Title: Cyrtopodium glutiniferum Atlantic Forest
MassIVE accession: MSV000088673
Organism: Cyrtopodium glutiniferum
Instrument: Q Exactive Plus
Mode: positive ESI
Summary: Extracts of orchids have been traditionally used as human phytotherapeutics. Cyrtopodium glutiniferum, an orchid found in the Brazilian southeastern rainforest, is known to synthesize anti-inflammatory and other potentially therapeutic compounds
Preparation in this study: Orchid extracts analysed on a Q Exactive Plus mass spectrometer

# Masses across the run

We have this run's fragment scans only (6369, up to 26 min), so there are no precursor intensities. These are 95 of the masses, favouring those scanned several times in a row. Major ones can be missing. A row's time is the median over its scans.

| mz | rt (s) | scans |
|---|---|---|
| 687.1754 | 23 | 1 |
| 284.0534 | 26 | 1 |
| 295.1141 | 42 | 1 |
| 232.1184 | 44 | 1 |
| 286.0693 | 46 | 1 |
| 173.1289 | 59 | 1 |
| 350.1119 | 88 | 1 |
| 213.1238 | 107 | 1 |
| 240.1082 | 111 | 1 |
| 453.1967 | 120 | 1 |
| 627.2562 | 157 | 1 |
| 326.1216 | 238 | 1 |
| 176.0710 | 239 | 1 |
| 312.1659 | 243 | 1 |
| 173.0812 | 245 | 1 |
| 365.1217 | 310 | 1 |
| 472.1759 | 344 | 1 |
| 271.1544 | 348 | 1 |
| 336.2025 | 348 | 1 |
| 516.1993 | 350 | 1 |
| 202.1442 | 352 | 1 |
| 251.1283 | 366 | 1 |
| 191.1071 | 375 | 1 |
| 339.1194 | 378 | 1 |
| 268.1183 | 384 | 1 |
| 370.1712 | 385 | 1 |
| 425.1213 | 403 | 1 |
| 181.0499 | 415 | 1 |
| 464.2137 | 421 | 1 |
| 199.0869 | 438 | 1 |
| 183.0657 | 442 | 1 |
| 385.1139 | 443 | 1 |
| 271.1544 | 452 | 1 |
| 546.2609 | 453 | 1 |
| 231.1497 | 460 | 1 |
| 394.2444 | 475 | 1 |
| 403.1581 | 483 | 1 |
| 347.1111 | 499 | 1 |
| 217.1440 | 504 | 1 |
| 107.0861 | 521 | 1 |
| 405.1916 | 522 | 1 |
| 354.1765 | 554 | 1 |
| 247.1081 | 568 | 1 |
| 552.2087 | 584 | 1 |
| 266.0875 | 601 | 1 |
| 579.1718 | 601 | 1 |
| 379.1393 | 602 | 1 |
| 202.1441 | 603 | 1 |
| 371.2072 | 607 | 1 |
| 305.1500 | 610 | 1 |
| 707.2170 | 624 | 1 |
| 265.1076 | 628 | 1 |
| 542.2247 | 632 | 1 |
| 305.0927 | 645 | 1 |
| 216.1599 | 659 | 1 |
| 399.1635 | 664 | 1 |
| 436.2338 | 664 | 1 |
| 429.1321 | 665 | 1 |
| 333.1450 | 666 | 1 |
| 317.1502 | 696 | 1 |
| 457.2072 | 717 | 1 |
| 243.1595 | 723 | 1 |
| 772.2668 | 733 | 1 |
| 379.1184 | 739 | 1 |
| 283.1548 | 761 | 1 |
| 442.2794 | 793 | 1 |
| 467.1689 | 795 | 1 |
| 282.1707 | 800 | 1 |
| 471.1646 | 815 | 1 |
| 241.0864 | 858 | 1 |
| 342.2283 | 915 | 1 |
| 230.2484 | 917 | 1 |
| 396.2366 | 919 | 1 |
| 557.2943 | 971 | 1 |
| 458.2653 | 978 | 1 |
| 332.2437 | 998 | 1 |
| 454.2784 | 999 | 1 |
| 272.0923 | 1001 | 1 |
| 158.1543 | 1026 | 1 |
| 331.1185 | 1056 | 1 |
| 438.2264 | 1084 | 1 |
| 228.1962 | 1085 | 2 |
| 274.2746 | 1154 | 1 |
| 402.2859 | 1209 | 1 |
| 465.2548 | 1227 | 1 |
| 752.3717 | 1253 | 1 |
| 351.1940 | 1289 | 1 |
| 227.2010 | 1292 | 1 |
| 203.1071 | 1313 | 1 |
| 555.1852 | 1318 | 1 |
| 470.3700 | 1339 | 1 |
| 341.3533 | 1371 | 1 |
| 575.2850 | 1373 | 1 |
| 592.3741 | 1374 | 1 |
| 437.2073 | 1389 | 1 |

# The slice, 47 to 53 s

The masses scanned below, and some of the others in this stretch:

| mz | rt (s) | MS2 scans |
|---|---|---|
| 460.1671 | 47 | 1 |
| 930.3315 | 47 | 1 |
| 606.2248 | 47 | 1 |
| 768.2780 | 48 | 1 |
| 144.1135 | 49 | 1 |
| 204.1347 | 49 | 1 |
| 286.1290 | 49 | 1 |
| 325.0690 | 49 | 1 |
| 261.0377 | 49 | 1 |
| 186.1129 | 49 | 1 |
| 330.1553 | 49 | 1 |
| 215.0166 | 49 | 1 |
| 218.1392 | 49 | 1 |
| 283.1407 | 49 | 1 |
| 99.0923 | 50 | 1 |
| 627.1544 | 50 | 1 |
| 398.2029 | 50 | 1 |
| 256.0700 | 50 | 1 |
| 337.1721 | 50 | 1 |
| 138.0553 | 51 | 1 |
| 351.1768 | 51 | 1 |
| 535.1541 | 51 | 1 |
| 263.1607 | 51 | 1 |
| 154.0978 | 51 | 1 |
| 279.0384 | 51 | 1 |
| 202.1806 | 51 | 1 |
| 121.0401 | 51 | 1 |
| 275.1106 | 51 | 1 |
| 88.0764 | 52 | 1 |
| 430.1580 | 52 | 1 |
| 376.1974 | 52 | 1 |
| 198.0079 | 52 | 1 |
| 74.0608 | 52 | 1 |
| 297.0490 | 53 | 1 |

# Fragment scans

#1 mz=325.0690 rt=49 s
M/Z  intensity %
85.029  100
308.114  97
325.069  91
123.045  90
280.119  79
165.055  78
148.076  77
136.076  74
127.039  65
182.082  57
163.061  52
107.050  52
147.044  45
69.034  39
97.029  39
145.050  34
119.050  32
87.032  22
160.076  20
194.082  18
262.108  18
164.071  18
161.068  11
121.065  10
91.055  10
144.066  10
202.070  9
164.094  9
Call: Likely formula C13H18O7 ([M+K]+, ion C13H18KO7+). Another ion of the same compound would help confirm this. Estimated probability 0.73.
Peak formulas, by exact mass: 69.034 C4H5O+ | 85.029 C4H5O2+ | 91.055 C7H7+ | 97.029 C5H5O2+ | 107.050 C7H7O+ | 119.050 C8H7O+ | 121.065 C8H9O+ | 123.045 C7H7O2+ | 127.039 C6H7O3+ | 145.050 C6H9O4+ | 147.044 C9H7O2+ | 163.061 C6H11O5+ | 165.055 C9H9O3+ | 325.069 C13H18KO7+ (precursor)

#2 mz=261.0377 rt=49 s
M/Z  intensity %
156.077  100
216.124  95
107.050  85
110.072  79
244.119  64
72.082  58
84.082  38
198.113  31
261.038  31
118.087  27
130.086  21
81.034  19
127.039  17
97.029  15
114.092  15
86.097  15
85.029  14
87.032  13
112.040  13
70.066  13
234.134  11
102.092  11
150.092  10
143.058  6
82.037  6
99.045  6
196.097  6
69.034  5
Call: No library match. No confident formula. Small ions: 156.077 C6H10N3O2+, 127.039 C6H7O3+, 112.040 C5H6NO2+, 110.072 C5H8N3+, 107.050 C7H7O+, 99.045 C5H7O2+, 97.029 C5H5O2+, 85.029 C4H5O2+, 84.082 C5H10N+, 81.034 C5H5O+, 69.034 C4H5O+. Often a marker: 110.072 (histidine immonium), 84.082 (lysine or pipecolate immonium); isomers are possible.

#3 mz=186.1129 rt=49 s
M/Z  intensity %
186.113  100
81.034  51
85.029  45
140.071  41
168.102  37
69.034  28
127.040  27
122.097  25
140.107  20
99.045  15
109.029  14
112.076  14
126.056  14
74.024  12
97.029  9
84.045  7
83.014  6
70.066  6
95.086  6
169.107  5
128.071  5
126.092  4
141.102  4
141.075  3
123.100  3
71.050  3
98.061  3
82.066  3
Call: Best ion formula, uncertain: C9H16NO3+. Estimated probability 0.73.
Peak formulas, by exact mass: 69.034 C4H5O+ | 70.066 C4H8N+ | 71.050 C4H7O+ | 74.024 C2H4NO2+ | 81.034 C5H5O+ | 82.066 C5H8N+ | 83.014 C4H3O2+ | 84.045 C4H6NO+ | 85.029 C4H5O2+ | 95.086 C7H11+ (loss of C2H5NO3) | 97.029 C5H5O2+ (loss of C4H11NO) | 98.061 C5H8NO+ (loss of C4H8O2) | 99.045 C5H7O2+ (loss of C4H9NO) | 109.029 C6H5O2+ | 112.076 C6H10NO+ (loss of C3H6O2) | 122.097 C8H12N+ (loss of CH2O2 + H2O) | 126.056 C6H8NO2+ (loss of C3H8O) | 126.092 C7H12NO+ (loss of C2H4O2) | 127.040 C6H7O3+ (loss of C3H9N) | 128.071 C6H10NO2+ (loss of C3H6O) | 140.071 C7H10NO2+ (loss of C2H6O) | 140.107 C8H14NO+ (loss of CH2O2) | 168.102 C9H14NO2+ (loss of H2O) | 186.113 C9H16NO3+ (precursor)

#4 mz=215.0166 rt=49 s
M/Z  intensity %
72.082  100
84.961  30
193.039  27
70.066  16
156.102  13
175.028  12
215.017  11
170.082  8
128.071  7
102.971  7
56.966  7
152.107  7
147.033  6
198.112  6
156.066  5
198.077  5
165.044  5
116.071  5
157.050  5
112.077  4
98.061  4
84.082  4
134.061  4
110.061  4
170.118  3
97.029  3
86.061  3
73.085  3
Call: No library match. No confident formula.

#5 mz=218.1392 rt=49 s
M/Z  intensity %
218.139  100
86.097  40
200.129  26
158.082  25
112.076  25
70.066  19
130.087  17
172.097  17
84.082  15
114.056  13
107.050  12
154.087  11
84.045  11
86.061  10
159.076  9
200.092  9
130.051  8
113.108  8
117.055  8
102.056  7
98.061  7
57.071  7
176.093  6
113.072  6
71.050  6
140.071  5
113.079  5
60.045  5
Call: Composition C10H20NO4+; not identified further. Estimated probability 0.99.
Peak formulas, by exact mass: 57.071 C4H9+ | 60.045 C2H6NO+ | 70.066 C4H8N+ | 71.050 C4H7O+ | 84.045 C4H6NO+ | 84.082 C5H10N+ | 86.061 C4H8NO+ | 86.097 C5H12N+ | 98.061 C5H8NO+ | 102.056 C4H8NO2+ | 107.050 C7H7O+ | 112.076 C6H10NO+ | 114.056 C5H8NO2+ | 117.055 C5H9O3+ | 130.051 C5H8NO3+ (loss of C5H12O) | 130.087 C6H12NO2+ (loss of C4H8O2) | 140.071 C7H10NO2+ | 154.087 C8H12NO2+ | 158.082 C7H12NO3+ (loss of C3H8O) | 172.097 C8H14NO3+ (loss of C2H6O) | 176.093 C7H14NO4+ (loss of C3H6) | 200.129 C10H18NO3+ (loss of H2O) | 218.139 C10H20NO4+ (precursor)

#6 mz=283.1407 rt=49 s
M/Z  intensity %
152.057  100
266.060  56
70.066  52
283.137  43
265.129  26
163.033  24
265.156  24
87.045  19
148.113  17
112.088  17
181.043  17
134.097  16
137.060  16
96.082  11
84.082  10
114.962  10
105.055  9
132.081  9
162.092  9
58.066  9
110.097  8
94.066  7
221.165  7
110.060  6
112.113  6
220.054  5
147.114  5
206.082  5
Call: Composition C12H19N4O4+; not identified further. This scan alone may not settle the call.

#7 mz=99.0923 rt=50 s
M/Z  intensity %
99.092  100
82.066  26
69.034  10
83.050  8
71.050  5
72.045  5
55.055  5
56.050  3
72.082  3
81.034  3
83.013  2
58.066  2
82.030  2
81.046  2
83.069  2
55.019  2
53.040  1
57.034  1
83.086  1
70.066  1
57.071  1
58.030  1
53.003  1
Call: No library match. No confident formula. Precursor loses NH3 to 82.066, HCN to 72.082. Small ions: 82.066 C5H8N+.

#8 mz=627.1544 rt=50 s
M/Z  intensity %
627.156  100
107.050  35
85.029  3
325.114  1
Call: Likely formula C22H36O18 ([M+K]+, ion C22H36KO18+). Another ion of the same compound would help confirm this. Estimated probability 0.92.
Peak formulas, by exact mass: 85.029 C4H5O2+ | 107.050 C7H7O+ | 627.156 C22H36KO18+ (precursor)

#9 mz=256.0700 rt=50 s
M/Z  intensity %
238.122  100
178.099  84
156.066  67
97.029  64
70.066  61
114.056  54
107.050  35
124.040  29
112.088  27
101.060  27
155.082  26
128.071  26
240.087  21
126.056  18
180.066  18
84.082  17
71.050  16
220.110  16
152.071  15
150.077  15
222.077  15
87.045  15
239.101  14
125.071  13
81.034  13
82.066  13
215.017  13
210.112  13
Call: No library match. No confident formula. Small ions: 150.077 C5H12NO4+, 126.056 C6H8NO2+, 125.071 C6H9N2O+, 124.040 C6H6NO2+, 114.056 C5H8NO2+, 112.088 C5H10N3+, 107.050 C7H7O+, 101.060 C5H9O2+, 97.029 C5H5O2+, 87.045 C4H7O2+, 82.066 C5H8N+.

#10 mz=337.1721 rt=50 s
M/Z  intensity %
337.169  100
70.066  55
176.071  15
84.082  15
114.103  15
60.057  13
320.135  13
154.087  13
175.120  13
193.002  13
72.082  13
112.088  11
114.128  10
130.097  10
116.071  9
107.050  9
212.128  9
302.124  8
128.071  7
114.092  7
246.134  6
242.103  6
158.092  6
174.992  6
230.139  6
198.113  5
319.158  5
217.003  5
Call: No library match. No confident formula. Precursor loses C6H10O5 to 175.120. Small ions: 154.087 C8H12NO2+, 128.071 C6H10NO2+, 116.071 C5H10NO2+, 114.128 C7H16N+, 114.103 C5H12N3+, 114.092 C6H12NO+, 112.088 C5H10N3+, 107.050 C7H7O+, 84.082 C5H10N+. Often a marker: 84.082 (lysine or pipecolate immonium); isomers are possible.

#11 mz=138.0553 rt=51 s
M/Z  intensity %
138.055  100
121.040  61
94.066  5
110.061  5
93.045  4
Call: Best ion formula, uncertain: C7H8NO2+.

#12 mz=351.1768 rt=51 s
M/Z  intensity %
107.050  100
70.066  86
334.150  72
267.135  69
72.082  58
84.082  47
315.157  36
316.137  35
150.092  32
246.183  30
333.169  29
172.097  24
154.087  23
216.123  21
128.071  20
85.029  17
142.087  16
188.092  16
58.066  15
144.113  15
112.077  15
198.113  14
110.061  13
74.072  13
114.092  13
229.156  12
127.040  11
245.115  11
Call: Likely formula C14H26N2O8 ([M+H]+, ion C14H27N2O8+). Estimated probability 0.84.
Peak formulas, by exact mass: 58.066 C3H8N+ | 70.066 C4H8N+ | 72.082 C4H10N+ | 84.082 C5H10N+ | 85.029 C4H5O2+ | 107.050 C7H7O+ | 110.061 C6H8NO+ | 112.077 C6H10NO+ | 114.092 C6H12NO+ | 127.040 C6H7O3+ | 128.071 C6H10NO2+ | 142.087 C7H12NO2+ | 150.092 C9H12NO+ | 154.087 C8H12NO2+ | 172.097 C8H14NO3+ | 188.092 C8H14NO4+ | 198.113 C10H16NO3+ | 216.123 C10H18NO4+ | 229.156 C11H21N2O3+ | 245.115 C10H17N2O5+ | 267.135 C13H19N2O4+ | 315.157 C14H23N2O6+ (loss of 2 H2O)

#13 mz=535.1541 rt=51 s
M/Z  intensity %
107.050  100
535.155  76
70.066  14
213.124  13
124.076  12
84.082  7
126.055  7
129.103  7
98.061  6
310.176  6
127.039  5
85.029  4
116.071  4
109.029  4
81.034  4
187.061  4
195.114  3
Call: Best ion formula, uncertain: C19H32KN2O13+. Another ion of the same compound would help confirm this. Estimated probability 0.57.
Peak formulas, by exact mass: 70.066 C4H8N+ | 84.082 C5H10N+ | 85.029 C4H5O2+ | 98.061 C5H8NO+ | 107.050 C7H7O+ | 116.071 C5H10NO2+ | 124.076 C7H10NO+ | 126.055 C6H8NO2+ | 127.039 C6H7O3+ | 129.103 C6H13N2O+ | 213.124 C10H17N2O3+ | 535.155 C19H32KN2O13+ (precursor)

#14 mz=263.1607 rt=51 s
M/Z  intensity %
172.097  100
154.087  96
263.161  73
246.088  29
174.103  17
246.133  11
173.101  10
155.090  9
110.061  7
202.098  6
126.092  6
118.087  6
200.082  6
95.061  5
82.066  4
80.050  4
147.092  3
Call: Likely formula C11H22N2O5 ([M+H]+, ion C11H23N2O5+). Estimated probability 0.84.
Peak formulas, by exact mass: 82.066 C5H8N+ | 95.061 C5H7N2+ | 110.061 C6H8NO+ | 118.087 C5H12NO2+ | 126.092 C7H12NO+ | 154.087 C8H12NO2+ | 172.097 C8H14NO3+ (loss of C3H9NO2) | 263.161 C11H23N2O5+ (precursor)

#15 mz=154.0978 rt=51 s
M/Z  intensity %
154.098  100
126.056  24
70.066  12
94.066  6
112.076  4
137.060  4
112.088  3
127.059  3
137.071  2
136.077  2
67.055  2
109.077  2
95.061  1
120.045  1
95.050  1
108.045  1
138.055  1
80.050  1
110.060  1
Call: Composition C7H12N3O+; not identified further.

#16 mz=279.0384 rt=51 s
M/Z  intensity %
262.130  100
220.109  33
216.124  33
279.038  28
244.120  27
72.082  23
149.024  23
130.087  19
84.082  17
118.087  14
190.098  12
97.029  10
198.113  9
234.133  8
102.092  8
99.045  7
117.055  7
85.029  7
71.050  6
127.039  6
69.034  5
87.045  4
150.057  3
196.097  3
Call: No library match. No confident formula. Small ions: 149.024 C8H5O3+, 130.087 C6H12NO2+, 127.039 C6H7O3+, 117.055 C5H9O3+, 99.045 C5H7O2+, 97.029 C5H5O2+, 85.029 C4H5O2+, 84.082 C5H10N+, 71.050 C4H7O+. Often a marker: 149.024 (phthalate), 84.082 (lysine or pipecolate immonium); isomers are possible.

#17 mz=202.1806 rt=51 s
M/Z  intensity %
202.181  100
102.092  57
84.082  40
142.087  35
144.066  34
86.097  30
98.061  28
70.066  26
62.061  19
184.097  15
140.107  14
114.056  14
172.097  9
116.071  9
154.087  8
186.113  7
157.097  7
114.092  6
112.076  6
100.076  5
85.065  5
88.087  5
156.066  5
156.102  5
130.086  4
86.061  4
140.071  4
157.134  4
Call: [M+H]+ of C11H23NO2; a weak lead is 4-Hydroxy-1-(2-hydroxyethyl)-2,2,6,6-tetramethylpiperidine, CC1(C)CC(O)CC(C)(C)N1CCO or something close to it. Estimated probability 0.50.
Peak formulas, by exact mass: 62.061 C2H8NO+ | 70.066 C4H8N+ | 84.082 C5H10N+ | 85.065 C5H9O+ | 86.061 C4H8NO+ | 86.097 C5H12N+ | 98.061 C5H8NO+ | 100.076 C5H10NO+ | 102.092 C5H12NO+ | 114.092 C6H12NO+ (loss of C5H12O) | 116.071 C5H10NO2+ (loss of C6H14) | 130.086 C6H12NO2+ (loss of C5H12) | 140.107 C8H14NO+ | 202.181 C11H24NO2+ (precursor)
Candidates for C11H23NO2 [M+H]+, with the chance of each: 4-Hydroxy-1-(2-hydroxyethyl)-2,2,6,6-tetramethylpiperidine, CC1(C)CC(O)CC(C)(C)N1CCO, p=22% | not listed, p=78%

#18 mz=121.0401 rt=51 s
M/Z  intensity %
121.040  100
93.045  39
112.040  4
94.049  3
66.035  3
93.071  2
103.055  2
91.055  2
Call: Composition C6H5N2O+; not identified further. Estimated probability 0.99.
Peak formulas, by exact mass: 66.035 C4H4N+ (loss of C2HNO) | 93.045 C5H5N2+ (loss of CO) | 121.040 C6H5N2O+ (precursor)

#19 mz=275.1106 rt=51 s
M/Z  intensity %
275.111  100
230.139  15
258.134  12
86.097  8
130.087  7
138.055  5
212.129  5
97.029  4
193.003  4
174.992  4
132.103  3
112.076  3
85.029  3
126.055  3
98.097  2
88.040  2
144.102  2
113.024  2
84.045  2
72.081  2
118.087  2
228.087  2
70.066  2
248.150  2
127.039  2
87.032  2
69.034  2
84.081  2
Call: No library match. No confident formula. Small ions: 144.102 C7H14NO2+, 132.103 C6H14NO2+, 130.087 C6H12NO2+, 126.055 C6H8NO2+, 118.087 C5H12NO2+, 112.076 C6H10NO+, 98.097 C6H12N+, 97.029 C5H5O2+, 88.040 C3H6NO2+, 86.097 C5H12N+, 85.029 C4H5O2+, 84.081 C5H10N+, 84.045 C4H6NO+, 72.081 C4H10N+, 70.066 C4H8N+, 69.034 C4H5O+. Often a marker: 86.097 (leucine or isoleucine immonium), 84.045 (glutamate or glutamine fragment); isomers are possible.

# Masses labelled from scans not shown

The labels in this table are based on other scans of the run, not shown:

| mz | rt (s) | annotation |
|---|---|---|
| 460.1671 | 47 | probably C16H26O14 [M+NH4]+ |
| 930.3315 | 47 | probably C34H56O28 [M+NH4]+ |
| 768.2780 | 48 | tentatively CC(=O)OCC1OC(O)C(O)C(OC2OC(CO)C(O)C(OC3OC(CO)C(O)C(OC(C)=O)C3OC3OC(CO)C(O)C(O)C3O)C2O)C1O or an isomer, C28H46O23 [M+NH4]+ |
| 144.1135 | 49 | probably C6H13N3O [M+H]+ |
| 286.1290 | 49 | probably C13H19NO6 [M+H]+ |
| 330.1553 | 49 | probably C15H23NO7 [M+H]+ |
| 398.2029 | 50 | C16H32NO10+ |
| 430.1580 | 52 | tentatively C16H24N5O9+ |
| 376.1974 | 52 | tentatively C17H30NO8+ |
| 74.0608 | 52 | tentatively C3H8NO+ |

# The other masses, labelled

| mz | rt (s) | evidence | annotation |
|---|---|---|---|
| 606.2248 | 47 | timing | probably [M+NH4]+ of the molecule that gives 627.1544 (C22H36O18) |
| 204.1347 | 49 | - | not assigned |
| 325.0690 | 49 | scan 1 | probably C13H18O7 [M+K]+ |
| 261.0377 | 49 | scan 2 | not assigned |
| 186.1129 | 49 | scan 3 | tentatively C9H16NO3+ |
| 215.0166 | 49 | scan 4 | not assigned |
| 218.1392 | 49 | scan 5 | C10H20NO4+ |
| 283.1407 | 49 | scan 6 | probably C12H19N4O4+ |
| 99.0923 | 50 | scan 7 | not assigned |
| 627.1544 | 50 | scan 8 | probably C22H36O18 [M+K]+ |
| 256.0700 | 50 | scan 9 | not assigned |
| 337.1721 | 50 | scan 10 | not assigned |
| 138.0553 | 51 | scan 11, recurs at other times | tentatively C7H8NO2+ (perhaps background, or a peak's tail) |
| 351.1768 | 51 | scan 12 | probably C14H26N2O8 [M+H]+ |
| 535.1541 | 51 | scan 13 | tentatively C19H32KN2O13+ |
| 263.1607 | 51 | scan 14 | probably C11H22N2O5 [M+H]+ |
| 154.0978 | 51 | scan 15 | probably C7H12N3O+ |
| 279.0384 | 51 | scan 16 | not assigned |
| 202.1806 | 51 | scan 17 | tentatively 4-Hydroxy-1-(2-hydroxyethyl)-2,2,6,6-tetramethylpiperidine or an isomer, C11H23NO2 [M+H]+, usually a lab contaminant |
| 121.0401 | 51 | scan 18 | C6H5N2O+ |
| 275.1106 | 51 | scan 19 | not assigned |
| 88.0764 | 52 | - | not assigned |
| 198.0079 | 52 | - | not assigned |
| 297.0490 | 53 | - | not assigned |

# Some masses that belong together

- At 50 s, 2 masses probably come from one molecule, C22H36O18: 627.1544 [M+K]+ and 606.2248 [M+NH4]+.